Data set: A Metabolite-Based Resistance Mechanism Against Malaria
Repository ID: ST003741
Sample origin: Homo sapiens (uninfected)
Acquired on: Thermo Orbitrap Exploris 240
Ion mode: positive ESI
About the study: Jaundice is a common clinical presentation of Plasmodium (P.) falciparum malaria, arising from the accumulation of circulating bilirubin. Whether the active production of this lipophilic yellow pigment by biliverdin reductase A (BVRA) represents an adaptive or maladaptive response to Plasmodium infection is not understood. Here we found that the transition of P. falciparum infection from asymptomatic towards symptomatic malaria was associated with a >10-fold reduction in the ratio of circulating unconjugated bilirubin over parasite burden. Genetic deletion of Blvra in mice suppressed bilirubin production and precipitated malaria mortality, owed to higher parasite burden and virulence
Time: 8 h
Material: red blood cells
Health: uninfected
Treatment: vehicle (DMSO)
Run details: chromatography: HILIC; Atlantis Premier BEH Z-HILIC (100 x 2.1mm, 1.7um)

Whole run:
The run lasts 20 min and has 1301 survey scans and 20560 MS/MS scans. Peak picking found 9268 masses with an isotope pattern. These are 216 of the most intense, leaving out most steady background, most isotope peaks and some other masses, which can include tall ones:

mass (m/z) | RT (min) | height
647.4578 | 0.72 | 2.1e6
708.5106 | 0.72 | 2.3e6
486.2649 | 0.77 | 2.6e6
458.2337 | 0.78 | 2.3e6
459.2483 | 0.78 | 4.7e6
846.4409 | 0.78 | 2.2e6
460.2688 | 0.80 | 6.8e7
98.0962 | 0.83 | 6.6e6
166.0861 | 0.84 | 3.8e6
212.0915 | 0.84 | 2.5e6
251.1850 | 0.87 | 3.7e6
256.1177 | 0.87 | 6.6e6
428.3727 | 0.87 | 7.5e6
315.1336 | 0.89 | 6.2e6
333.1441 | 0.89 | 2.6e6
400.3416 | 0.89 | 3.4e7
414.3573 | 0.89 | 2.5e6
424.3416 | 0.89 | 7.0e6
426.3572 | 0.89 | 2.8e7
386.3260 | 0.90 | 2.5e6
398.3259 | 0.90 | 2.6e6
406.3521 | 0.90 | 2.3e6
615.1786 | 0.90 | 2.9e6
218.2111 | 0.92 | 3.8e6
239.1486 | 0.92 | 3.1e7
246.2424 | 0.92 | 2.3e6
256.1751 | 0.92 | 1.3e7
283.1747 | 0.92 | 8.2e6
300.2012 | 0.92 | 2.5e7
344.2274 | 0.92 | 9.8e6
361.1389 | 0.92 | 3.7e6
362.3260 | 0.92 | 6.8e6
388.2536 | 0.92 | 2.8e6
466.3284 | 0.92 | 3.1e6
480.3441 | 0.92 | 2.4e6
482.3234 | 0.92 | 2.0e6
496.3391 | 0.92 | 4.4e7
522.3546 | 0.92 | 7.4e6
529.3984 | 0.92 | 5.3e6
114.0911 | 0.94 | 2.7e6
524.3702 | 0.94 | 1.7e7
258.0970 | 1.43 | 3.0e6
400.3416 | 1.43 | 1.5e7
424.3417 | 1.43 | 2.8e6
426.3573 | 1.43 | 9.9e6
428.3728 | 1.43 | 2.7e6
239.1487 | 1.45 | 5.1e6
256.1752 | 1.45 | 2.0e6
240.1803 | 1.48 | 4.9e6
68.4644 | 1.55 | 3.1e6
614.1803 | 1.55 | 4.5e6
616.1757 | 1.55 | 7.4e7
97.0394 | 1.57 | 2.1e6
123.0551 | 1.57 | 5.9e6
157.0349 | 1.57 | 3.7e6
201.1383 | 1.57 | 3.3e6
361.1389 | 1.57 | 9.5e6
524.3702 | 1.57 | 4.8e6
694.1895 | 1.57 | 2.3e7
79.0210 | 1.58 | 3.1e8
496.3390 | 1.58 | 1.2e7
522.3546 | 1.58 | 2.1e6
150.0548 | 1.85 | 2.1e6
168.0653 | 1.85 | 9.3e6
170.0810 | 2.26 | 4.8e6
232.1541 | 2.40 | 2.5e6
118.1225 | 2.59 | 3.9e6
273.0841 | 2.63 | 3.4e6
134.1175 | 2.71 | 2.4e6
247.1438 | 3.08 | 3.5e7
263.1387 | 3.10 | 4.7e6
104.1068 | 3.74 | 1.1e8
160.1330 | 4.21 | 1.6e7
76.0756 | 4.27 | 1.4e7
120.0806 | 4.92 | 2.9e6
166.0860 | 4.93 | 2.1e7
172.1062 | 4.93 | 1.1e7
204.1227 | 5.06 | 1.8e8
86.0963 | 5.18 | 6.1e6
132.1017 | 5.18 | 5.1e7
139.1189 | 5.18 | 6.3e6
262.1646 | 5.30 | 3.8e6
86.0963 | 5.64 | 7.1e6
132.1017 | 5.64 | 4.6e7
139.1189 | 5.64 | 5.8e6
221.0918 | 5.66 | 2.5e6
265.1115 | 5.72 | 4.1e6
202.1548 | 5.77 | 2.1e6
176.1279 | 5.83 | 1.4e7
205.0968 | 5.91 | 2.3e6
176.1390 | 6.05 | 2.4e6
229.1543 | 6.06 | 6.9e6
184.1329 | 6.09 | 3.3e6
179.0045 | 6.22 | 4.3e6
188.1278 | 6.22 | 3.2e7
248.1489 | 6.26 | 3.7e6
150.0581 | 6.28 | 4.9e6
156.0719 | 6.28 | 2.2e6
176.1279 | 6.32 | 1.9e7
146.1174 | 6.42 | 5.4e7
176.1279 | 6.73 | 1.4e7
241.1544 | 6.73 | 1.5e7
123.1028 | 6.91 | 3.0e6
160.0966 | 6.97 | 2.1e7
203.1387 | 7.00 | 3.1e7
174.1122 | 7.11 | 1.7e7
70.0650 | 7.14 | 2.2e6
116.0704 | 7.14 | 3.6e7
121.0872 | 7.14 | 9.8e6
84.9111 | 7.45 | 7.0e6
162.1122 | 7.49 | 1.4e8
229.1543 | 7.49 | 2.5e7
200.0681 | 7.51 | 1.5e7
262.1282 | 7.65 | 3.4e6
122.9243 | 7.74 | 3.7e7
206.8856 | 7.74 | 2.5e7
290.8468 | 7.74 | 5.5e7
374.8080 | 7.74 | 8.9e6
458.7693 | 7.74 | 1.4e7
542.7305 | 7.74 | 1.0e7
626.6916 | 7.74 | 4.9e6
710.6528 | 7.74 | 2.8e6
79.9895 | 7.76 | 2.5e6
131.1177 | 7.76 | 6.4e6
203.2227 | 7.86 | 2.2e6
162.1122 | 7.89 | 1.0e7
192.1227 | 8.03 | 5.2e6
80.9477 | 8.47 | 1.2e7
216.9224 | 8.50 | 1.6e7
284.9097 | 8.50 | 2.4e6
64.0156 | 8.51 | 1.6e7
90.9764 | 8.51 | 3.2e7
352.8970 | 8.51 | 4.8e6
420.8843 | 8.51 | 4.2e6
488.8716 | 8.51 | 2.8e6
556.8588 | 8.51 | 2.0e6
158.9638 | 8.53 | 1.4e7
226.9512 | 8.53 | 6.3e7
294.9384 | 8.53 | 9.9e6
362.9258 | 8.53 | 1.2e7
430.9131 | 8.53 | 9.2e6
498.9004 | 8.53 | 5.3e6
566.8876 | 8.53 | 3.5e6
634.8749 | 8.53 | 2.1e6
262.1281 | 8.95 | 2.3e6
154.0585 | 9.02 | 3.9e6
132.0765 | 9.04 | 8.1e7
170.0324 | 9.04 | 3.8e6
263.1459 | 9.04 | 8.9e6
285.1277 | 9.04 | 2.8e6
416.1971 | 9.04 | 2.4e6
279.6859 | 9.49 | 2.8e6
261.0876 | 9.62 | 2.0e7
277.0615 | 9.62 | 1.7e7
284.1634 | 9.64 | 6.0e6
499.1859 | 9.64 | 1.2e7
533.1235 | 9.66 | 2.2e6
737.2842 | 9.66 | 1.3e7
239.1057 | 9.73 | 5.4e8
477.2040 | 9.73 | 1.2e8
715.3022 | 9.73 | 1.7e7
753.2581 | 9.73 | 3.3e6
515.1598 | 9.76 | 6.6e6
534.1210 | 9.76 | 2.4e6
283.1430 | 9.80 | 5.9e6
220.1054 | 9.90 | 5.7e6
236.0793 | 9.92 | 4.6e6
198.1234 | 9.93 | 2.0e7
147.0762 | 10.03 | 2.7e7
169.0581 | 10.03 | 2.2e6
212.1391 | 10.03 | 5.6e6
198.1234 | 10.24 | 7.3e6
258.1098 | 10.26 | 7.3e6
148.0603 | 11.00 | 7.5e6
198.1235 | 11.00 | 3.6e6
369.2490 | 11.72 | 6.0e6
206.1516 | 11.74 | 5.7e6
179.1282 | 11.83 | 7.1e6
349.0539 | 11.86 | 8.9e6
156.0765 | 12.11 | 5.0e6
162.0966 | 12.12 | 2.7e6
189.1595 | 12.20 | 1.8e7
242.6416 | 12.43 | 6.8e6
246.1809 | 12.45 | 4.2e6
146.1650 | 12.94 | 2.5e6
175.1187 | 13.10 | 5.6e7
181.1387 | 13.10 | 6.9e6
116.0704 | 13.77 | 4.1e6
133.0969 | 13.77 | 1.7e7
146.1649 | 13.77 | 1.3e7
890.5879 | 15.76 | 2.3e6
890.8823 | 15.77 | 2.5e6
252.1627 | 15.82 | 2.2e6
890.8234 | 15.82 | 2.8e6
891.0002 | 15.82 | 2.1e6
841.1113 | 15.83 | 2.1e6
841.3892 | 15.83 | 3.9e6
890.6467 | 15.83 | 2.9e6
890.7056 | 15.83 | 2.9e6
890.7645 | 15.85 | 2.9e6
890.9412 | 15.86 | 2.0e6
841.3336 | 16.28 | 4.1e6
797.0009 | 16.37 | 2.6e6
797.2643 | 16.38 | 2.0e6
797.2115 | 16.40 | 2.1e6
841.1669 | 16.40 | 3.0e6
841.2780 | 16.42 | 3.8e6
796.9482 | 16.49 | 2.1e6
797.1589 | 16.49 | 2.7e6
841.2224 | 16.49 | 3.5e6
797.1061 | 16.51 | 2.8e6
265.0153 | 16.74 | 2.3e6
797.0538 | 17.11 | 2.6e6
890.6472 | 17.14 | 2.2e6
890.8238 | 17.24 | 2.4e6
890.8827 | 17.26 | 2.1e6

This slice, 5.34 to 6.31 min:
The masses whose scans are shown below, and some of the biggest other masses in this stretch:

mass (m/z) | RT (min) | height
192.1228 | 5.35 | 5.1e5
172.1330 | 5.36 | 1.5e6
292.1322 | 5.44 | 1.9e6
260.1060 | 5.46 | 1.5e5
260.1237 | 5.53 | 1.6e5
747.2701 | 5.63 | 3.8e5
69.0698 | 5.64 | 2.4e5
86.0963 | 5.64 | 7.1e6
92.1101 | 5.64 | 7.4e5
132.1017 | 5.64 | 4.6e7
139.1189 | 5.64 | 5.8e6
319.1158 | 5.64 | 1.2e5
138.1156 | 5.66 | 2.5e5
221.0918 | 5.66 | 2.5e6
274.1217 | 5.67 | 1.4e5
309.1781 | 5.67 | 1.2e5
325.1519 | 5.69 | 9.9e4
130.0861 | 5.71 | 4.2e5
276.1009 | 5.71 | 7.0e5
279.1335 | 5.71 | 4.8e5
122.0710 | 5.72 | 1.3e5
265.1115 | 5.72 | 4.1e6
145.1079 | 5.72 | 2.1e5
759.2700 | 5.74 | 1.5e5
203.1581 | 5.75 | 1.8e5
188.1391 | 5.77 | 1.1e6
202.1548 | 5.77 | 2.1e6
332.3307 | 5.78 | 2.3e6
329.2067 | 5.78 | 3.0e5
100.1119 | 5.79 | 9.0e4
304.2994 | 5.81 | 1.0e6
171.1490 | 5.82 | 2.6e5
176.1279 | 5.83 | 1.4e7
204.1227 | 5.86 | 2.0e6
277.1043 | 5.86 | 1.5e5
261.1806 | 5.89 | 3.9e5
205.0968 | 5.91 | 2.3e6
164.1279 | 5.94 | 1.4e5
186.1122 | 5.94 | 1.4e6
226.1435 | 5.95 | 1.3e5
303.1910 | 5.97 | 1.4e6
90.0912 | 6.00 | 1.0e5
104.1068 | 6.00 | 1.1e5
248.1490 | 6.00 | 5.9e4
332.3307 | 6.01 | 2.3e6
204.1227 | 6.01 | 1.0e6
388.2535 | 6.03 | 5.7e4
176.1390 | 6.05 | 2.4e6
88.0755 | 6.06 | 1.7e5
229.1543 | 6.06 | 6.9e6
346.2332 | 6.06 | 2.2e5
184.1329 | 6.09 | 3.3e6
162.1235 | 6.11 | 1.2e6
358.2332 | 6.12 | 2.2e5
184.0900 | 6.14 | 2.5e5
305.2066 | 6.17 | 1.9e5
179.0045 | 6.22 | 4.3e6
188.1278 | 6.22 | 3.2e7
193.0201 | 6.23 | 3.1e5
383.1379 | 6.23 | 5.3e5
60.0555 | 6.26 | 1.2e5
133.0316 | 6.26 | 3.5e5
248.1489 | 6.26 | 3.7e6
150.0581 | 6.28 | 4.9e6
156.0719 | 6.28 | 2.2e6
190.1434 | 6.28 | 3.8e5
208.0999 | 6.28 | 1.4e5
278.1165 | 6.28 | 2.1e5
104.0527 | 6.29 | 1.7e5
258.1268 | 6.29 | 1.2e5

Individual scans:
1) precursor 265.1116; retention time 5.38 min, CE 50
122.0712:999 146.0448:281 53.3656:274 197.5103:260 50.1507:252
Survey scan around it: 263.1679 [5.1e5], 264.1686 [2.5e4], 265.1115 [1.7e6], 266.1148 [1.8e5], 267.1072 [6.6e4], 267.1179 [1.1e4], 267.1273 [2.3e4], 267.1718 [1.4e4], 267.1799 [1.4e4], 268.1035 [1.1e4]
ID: Composition C12H17N4OS+; not identified further. A better scan would help confirm this. Much of the strong signal is not assigned to this ion.

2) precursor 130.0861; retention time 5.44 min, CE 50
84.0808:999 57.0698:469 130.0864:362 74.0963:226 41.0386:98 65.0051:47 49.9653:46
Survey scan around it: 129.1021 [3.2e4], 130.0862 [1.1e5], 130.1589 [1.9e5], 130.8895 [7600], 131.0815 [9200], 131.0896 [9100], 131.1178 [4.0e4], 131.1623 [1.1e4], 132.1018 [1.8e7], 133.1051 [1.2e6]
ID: C6H12NO2+; most likely C6H11NO2 as [M+H]+. No structure assigned. Likely class: Carboxylic acids and derivatives.
Peak formulas, by exact mass:
  41.0386: C3H5+ loss of C3H7NO2
  57.0698: C4H9+ loss of C2H3NO2
  74.0963: C4H12N+ loss of C2O2
  84.0808: C5H10N+ loss of CH2O2
  130.0864: precursor

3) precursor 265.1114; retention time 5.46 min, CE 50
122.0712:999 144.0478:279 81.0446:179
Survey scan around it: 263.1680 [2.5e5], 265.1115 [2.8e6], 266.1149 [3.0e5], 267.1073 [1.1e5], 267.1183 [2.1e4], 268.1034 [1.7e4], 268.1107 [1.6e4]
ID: [M]+, C12H17N4OS, Cc1ncc(C[n+]2csc(CCO)c2C)c(=N)[nH]1, Thiamine [level 2]. Class: Diazines.
Peak formulas, by exact mass:
  81.0446: C4H5N2+
  122.0712: C6H8N3+
  144.0478: C6H10NOS+

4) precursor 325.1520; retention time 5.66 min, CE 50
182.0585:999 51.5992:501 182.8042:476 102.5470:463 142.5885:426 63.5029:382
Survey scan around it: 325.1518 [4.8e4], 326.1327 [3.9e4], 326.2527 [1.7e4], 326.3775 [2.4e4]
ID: Tentative composition C14H26KN2O4+. This ion alone may not settle the call. Much of the strong signal is not assigned to this ion.

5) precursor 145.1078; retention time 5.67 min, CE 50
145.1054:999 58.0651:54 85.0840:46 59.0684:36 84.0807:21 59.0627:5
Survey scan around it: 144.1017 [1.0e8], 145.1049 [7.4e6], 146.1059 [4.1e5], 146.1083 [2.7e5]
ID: Fragments with one fitting formula: 84.0807 C5H10N+, 58.0651 C3H8N+. Possible markers: 84.0807 (lysine or pipecolate immonium). No confident formula. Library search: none.

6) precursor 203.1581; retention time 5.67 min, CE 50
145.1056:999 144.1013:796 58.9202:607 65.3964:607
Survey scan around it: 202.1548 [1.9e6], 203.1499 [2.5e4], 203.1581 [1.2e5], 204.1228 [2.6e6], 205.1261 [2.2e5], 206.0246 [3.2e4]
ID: Composition C9H20N3O2+; not identified further. The selected precursor is its M+1 isotope peak.

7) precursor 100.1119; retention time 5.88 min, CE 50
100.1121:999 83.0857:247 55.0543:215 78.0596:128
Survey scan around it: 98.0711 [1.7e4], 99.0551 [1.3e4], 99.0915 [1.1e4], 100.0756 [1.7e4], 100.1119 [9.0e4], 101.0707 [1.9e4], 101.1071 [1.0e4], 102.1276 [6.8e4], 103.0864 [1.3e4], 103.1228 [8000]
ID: Composition C6H14N+; not identified further.
Peak formulas, by exact mass:
  55.0543: C4H7+ loss of C2H7N
  83.0857: C6H11+ loss of NH3
  100.1121: precursor

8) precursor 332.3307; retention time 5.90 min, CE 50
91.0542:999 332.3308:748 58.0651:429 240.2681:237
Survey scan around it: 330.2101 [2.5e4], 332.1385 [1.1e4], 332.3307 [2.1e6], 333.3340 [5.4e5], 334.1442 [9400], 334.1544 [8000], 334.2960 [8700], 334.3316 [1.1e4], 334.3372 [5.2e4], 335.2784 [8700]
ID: [M]+ of C23H42N: Benzyl-dimethyl-tetradecylammonium, CCCCCCCCCCCCCC[N+](C)(C)Cc1ccccc1, or an isomer much like it.
Peak formulas, by exact mass:
  58.0651: C3H8N+
  91.0542: C7H7+
  240.2681: C16H34N+ loss of C7H8
  332.3308: precursor

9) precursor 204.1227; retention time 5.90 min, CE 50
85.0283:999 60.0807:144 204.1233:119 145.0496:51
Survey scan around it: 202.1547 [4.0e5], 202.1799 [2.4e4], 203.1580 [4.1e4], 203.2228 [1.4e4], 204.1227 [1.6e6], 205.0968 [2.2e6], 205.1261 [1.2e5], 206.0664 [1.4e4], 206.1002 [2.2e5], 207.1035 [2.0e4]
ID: Composition C9H18NO4+; not identified further.
Peak formulas, by exact mass:
  60.0807: C3H10N+
  85.0283: C4H5O2+
  145.0496: C6H9O4+ loss of C3H9N
  204.1233: precursor

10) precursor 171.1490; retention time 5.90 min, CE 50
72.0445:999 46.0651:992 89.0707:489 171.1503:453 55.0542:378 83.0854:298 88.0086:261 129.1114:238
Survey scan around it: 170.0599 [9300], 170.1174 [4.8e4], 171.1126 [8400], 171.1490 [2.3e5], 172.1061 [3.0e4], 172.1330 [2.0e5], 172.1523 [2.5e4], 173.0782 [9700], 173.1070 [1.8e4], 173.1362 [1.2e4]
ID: 3-Cyclohexyl-1,1-dimethylurea, CN(C)C(=O)NC1CCCCC1; C9H18N2O, [M+H]+. No standard was run. Likely class: Organic carbonic acids and derivatives.
Ranked candidates for C9H18N2O [M+H]+:
  3-Cyclohexyl-1,1-dimethylurea, CN(C)C(=O)NC1CCCCC1: 0.92
  none of these: 0.08
Peak formulas, by exact mass:
  46.0651: C2H8N+
  55.0542: C4H7+
  72.0445: C3H6NO+ loss of C6H13N
  83.0854: C6H11+ loss of C3H8N2O
  89.0707: C3H9N2O+ loss of C6H10
  171.1503: precursor

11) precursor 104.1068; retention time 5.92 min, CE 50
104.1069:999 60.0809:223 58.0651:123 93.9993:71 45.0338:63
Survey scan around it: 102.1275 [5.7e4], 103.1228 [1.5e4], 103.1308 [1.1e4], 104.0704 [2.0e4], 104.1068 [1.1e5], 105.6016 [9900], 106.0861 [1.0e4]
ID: Composition C5H14NO+; not identified further. Likely class: Organonitrogen compounds.
Peak formulas, by exact mass:
  45.0338: C2H5O+ loss of C3H9N
  58.0651: C3H8N+ loss of C2H6O
  60.0809: C3H10N+ loss of C2H4O
  104.1069: precursor

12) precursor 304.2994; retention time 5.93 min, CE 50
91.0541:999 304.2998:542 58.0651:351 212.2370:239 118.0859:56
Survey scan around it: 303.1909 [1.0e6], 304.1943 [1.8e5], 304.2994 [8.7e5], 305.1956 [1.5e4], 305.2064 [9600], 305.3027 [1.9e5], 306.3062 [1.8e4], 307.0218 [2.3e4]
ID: Composition C21H38N+; not identified further. Likely class: Benzene and substituted derivatives.
Peak formulas, by exact mass:
  58.0651: C3H8N+
  91.0541: C7H7+
  212.2370: C14H30N+ loss of C7H8
  304.2998: precursor

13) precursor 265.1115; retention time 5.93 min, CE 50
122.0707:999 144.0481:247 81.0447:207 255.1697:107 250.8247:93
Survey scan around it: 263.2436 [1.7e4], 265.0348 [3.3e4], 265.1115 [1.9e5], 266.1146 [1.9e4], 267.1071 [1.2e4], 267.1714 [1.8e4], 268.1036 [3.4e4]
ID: Composition C12H17N4OS+; not identified further.
Peak formulas, by exact mass:
  81.0447: C4H5N2+
  122.0707: C6H8N3+
  144.0481: C6H10NOS+

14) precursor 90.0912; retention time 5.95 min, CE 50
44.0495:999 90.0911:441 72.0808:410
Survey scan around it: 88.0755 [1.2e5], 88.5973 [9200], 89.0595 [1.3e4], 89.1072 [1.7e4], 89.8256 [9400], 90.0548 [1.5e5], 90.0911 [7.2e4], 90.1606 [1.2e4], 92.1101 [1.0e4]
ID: C4H12NO+; most likely C4H11NO as [M+H]+. No structure assigned. Likely class: Organonitrogen compounds.
Ranked candidates for C4H11NO [M+H]+:
  2-(ethylamino)ethanol, CCNCCO: 0.27
  Dimethylethanolamine, CN(C)CCO: 0.25
  3-(methylamino)propan-1-ol, CNCCCO: 0.05
  none of these: 0.43
Peak formulas, by exact mass:
  44.0495: C2H6N+ loss of C2H6O
  72.0808: C4H10N+ loss of H2O
  90.0911: precursor

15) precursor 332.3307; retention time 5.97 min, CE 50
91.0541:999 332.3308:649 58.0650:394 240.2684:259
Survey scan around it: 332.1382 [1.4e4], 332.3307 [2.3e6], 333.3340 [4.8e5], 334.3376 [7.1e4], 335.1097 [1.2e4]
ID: [M]+ of C23H42N: Benzyl-dimethyl-tetradecylammonium, CCCCCCCCCCCCCC[N+](C)(C)Cc1ccccc1, or an isomer much like it. Likely class: Benzene and substituted derivatives.
Peak formulas, by exact mass:
  58.0650: C3H8N+
  91.0541: C7H7+
  240.2684: C16H34N+ loss of C7H8
  332.3308: precursor

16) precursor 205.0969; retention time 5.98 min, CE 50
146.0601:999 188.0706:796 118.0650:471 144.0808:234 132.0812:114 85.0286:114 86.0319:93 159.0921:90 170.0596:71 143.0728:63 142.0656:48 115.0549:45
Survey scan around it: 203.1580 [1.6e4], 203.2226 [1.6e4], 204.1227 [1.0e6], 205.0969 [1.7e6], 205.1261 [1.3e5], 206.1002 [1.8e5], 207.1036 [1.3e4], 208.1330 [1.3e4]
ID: Neutral formula C11H12N2O2 ([M+H]+); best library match Tryptophan, SMILES NC(Cc1c[nH]c2ccccc12)C(=O)O.
Peak formulas, by exact mass:
  115.0549: C9H7+ loss of C2H6N2O2
  118.0650: C8H8N+ loss of C3H5NO2
  132.0812: C9H10N+ loss of C2H3NO2
  142.0656: C10H8N+ loss of CH5NO2
  144.0808: C10H10N+ loss of CH3NO2
  146.0601: C9H8NO+ loss of C2H5NO
  159.0921: C10H11N2+ tryptophan immonium
  170.0596: C11H8NO+ loss of H2O + NH3
  188.0706: C11H10NO2+ loss of NH3

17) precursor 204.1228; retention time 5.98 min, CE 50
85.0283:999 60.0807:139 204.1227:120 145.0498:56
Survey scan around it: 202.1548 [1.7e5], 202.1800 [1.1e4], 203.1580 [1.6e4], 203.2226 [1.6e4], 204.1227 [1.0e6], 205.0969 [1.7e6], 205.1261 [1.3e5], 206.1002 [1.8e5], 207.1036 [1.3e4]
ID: Putatively Acetylcarnitine (C9H17NO4, [M+H]+): CC(=O)OC(CC(=O)[O-])C[N+](C)(C)C Lipid shorthand: CAR 2:0.
Peak formulas, by exact mass:
  60.0807: C3H10N+ protonated trimethylamine
  85.0283: C4H5O2+ acylcarnitine marker
  145.0498: C6H9O4+ loss of C3H9N
  204.1227: precursor

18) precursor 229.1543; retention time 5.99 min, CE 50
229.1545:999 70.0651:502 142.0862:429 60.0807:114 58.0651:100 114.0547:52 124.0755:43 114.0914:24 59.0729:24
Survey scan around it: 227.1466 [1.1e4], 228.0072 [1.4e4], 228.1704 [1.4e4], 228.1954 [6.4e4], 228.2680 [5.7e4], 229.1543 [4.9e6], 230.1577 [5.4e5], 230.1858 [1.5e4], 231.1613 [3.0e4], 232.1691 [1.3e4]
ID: Composition C11H21N2O3+; not identified further.
Peak formulas, by exact mass:
  58.0651: C3H8N+
  60.0807: C3H10N+
  70.0651: C4H8N+
  114.0547: C5H8NO2+
  114.0914: C6H12NO+
  124.0755: C7H10NO+
  142.0862: C7H12NO2+ loss of C4H9NO
  229.1545: precursor

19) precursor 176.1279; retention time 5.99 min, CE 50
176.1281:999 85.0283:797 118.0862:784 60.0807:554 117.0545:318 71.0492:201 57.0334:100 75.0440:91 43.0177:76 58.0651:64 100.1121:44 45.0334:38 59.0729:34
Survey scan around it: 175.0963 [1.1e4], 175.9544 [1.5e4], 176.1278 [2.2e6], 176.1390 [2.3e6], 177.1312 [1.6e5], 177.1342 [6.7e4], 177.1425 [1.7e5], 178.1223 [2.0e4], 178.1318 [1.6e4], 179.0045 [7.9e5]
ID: Composition C8H18NO3+; not identified further.
Peak formulas, by exact mass:
  43.0177: C2H3O+
  45.0334: C2H5O+
  57.0334: C3H5O+
  58.0651: C3H8N+
  60.0807: C3H10N+
  71.0492: C4H7O+
  75.0440: C3H7O2+
  85.0283: C4H5O2+
  100.1121: C6H14N+ loss of C2H4O3
  117.0545: C5H9O3+ loss of C3H9N
  118.0862: C5H12NO2+ loss of C3H6O
  176.1281: precursor

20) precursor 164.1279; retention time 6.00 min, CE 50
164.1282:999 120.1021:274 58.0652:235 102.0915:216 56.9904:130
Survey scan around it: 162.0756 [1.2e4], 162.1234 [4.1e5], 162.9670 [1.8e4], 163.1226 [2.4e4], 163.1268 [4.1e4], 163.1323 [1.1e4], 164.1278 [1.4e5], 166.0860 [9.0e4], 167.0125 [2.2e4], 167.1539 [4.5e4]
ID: C7H18NO3+; most likely C7H17NO3 as [M+H]+. No structure assigned.
Ranked candidates for C7H18NO3 [M]+:
  tris(2-hydroxyethyl)-methylazanium, C[N+](CCO)(CCO)CCO: 0.12
  none of these: 0.88
Peak formulas, by exact mass:
  58.0652: C3H8N+
  102.0915: C5H12NO+ loss of C2H6O2
  120.1021: C5H14NO2+ loss of C2H4O
  164.1282: precursor

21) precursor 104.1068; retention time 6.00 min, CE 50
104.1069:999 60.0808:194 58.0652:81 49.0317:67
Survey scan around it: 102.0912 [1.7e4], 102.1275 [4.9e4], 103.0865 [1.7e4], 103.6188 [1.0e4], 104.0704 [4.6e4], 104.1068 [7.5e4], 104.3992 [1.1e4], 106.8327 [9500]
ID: Composition C5H14NO+; not identified further.
Peak formulas, by exact mass:
  58.0652: C3H8N+ loss of C2H6O
  60.0808: C3H10N+ loss of C2H4O
  104.1069: precursor

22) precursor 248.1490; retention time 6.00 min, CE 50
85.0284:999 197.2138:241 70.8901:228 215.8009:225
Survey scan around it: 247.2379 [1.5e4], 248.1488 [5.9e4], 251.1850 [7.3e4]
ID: Composition C11H22NO5+; not identified further.
Peak formulas, by exact mass:
  85.0284: C4H5O2+

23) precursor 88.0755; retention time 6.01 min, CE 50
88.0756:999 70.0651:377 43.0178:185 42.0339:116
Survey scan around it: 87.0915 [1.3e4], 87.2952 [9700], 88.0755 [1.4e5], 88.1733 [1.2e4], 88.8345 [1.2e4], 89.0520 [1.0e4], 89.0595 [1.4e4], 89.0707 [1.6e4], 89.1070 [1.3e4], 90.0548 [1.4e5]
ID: C4H10NO+; most likely C4H9NO as [M+H]+. No structure assigned.
Ranked candidates for C4H9NO [M+H]+:
  Dimethylacetamide, CC(=O)N(C)C: 0.19
  N-ethylacetamide, CCNC(C)=O: 0.06
  2-(1-Aziridinyl)ethanol, OCCN1CC1: 0.04
  none of these: 0.71
Peak formulas, by exact mass:
  42.0339: C2H4N+ loss of C2H6O
  43.0178: C2H3O+ loss of C2H7N
  70.0651: C4H8N+ loss of H2O
  88.0756: precursor

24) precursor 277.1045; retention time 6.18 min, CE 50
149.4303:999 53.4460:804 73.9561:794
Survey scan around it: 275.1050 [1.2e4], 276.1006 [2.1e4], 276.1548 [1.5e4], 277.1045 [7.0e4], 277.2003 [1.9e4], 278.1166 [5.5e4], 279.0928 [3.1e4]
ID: Composition C10H22KO6+; not identified further. This ion alone may not settle the call. Much of the strong signal is not assigned to this ion.

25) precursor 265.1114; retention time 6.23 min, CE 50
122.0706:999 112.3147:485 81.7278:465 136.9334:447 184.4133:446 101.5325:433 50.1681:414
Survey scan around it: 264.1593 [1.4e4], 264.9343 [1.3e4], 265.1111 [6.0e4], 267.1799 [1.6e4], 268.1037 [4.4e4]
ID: Composition C12H17N4OS+; not identified further. A better scan would help confirm this. Much of the strong signal is not assigned to this ion.

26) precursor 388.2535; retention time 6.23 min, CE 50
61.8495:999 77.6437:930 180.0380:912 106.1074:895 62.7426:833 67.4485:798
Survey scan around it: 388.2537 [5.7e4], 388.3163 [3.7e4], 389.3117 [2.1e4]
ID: Tentative composition C16H38NO9+. A better scan would help confirm this. Much of the strong signal is not assigned to this ion.

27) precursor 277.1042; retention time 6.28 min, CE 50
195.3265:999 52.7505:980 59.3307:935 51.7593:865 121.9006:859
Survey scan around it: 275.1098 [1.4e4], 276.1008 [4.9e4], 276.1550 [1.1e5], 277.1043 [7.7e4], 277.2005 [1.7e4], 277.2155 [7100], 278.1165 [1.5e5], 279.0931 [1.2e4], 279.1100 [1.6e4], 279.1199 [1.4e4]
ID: Tentative composition C10H22KO6+. This ion alone may not settle the call. Much of the strong signal is not assigned to this ion.

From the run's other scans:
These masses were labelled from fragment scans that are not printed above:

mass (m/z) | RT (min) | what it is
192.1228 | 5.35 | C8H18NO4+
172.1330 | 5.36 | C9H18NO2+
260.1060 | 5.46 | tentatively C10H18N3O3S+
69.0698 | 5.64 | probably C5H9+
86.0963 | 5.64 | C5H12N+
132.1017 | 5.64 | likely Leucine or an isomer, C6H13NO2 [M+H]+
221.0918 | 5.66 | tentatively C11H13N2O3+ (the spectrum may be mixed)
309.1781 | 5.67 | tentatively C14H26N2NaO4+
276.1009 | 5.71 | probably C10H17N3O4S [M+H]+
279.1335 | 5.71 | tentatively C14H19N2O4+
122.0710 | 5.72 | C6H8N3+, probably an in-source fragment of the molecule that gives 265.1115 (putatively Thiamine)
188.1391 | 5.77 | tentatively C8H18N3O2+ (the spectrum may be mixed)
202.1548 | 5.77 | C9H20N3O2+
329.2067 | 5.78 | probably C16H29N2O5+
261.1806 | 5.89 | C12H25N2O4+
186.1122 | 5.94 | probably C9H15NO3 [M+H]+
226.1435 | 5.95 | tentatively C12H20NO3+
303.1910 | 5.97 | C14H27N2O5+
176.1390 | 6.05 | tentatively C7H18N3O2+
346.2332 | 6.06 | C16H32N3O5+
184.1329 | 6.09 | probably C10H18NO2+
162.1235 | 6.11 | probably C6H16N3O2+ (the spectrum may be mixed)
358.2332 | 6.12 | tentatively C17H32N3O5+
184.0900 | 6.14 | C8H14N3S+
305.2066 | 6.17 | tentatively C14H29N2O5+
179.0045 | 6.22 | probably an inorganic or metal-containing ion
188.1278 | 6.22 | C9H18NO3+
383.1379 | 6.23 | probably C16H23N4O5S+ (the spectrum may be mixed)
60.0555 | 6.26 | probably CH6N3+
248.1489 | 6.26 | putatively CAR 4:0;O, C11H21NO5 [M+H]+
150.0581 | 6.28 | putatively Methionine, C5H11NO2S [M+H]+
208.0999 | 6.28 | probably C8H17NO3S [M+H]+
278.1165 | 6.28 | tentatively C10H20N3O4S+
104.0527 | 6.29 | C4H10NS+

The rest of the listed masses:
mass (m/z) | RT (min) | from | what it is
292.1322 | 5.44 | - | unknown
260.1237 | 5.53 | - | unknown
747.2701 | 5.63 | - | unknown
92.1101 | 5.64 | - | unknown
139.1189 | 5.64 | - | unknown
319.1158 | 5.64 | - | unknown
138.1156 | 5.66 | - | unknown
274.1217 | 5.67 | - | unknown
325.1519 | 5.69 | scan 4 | tentatively C14H26KN2O4+ (the spectrum may be mixed)
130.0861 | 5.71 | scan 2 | probably C6H11NO2 [M+H]+
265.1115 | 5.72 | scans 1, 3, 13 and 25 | putatively Thiamine, C12H17N4OS [M]+
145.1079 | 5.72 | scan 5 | unknown
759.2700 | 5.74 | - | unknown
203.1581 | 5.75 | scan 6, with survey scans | probably an isotope peak of 202.1548
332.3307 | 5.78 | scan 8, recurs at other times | Benzyl-dimethyl-tetradecylammonium or an isomer, C23H42N [M]+, usually a lab contaminant (perhaps background, or a peak's tail)
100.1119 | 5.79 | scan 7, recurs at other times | C6H14N+ (perhaps background, or a peak's tail)
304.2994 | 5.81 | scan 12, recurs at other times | C21H38N+ (perhaps background, or a peak's tail)
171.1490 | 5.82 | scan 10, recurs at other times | 3-Cyclohexyl-1,1-dimethylurea, C9H18N2O [M+H]+ (perhaps background, or a peak's tail)
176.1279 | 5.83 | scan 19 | C8H18NO3+
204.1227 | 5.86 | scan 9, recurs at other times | C9H18NO4+ (perhaps background, or a peak's tail)
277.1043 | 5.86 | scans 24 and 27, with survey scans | probably an isotope peak of 276.1009, and not the ion that its scan alone suggests
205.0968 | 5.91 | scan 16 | putatively Tryptophan, C11H12N2O2 [M+H]+
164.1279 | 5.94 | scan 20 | probably C7H17NO3 [M+H]+
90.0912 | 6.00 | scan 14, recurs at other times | probably C4H11NO [M+H]+ (perhaps background, or a peak's tail)
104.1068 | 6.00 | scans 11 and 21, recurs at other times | C5H14NO+ (perhaps background, or a peak's tail)
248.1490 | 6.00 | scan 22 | C11H22NO5+
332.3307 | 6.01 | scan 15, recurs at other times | Benzyl-dimethyl-tetradecylammonium or an isomer, C23H42N [M]+, usually a lab contaminant (perhaps background, or a peak's tail)
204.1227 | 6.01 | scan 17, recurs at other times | putatively Acetylcarnitine, C9H17NO4 [M+H]+ (perhaps background, or a peak's tail)
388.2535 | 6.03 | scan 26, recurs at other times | tentatively C16H38NO9+ (the spectrum may be mixed) (perhaps background, or a peak's tail)
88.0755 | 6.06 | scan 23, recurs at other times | probably C4H9NO [M+H]+ (perhaps background, or a peak's tail)
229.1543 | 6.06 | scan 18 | C11H21N2O3+
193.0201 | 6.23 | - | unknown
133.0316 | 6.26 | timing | probably [M+H-NH3]+ of the molecule that gives 150.0581 (putatively Methionine)
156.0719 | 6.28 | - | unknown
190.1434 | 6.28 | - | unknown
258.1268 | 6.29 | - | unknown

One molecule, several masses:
- At 5.72 min, 2 masses probably come from one molecule, putatively Thiamine (C12H17N4OS): 265.1115 [M]+ and 122.0710 fragment.
- At 6.28 min, 2 masses probably come from one molecule, putatively Methionine (C5H11NO2S): 150.0581 [M+H]+ and 133.0316 [M+H-NH3]+.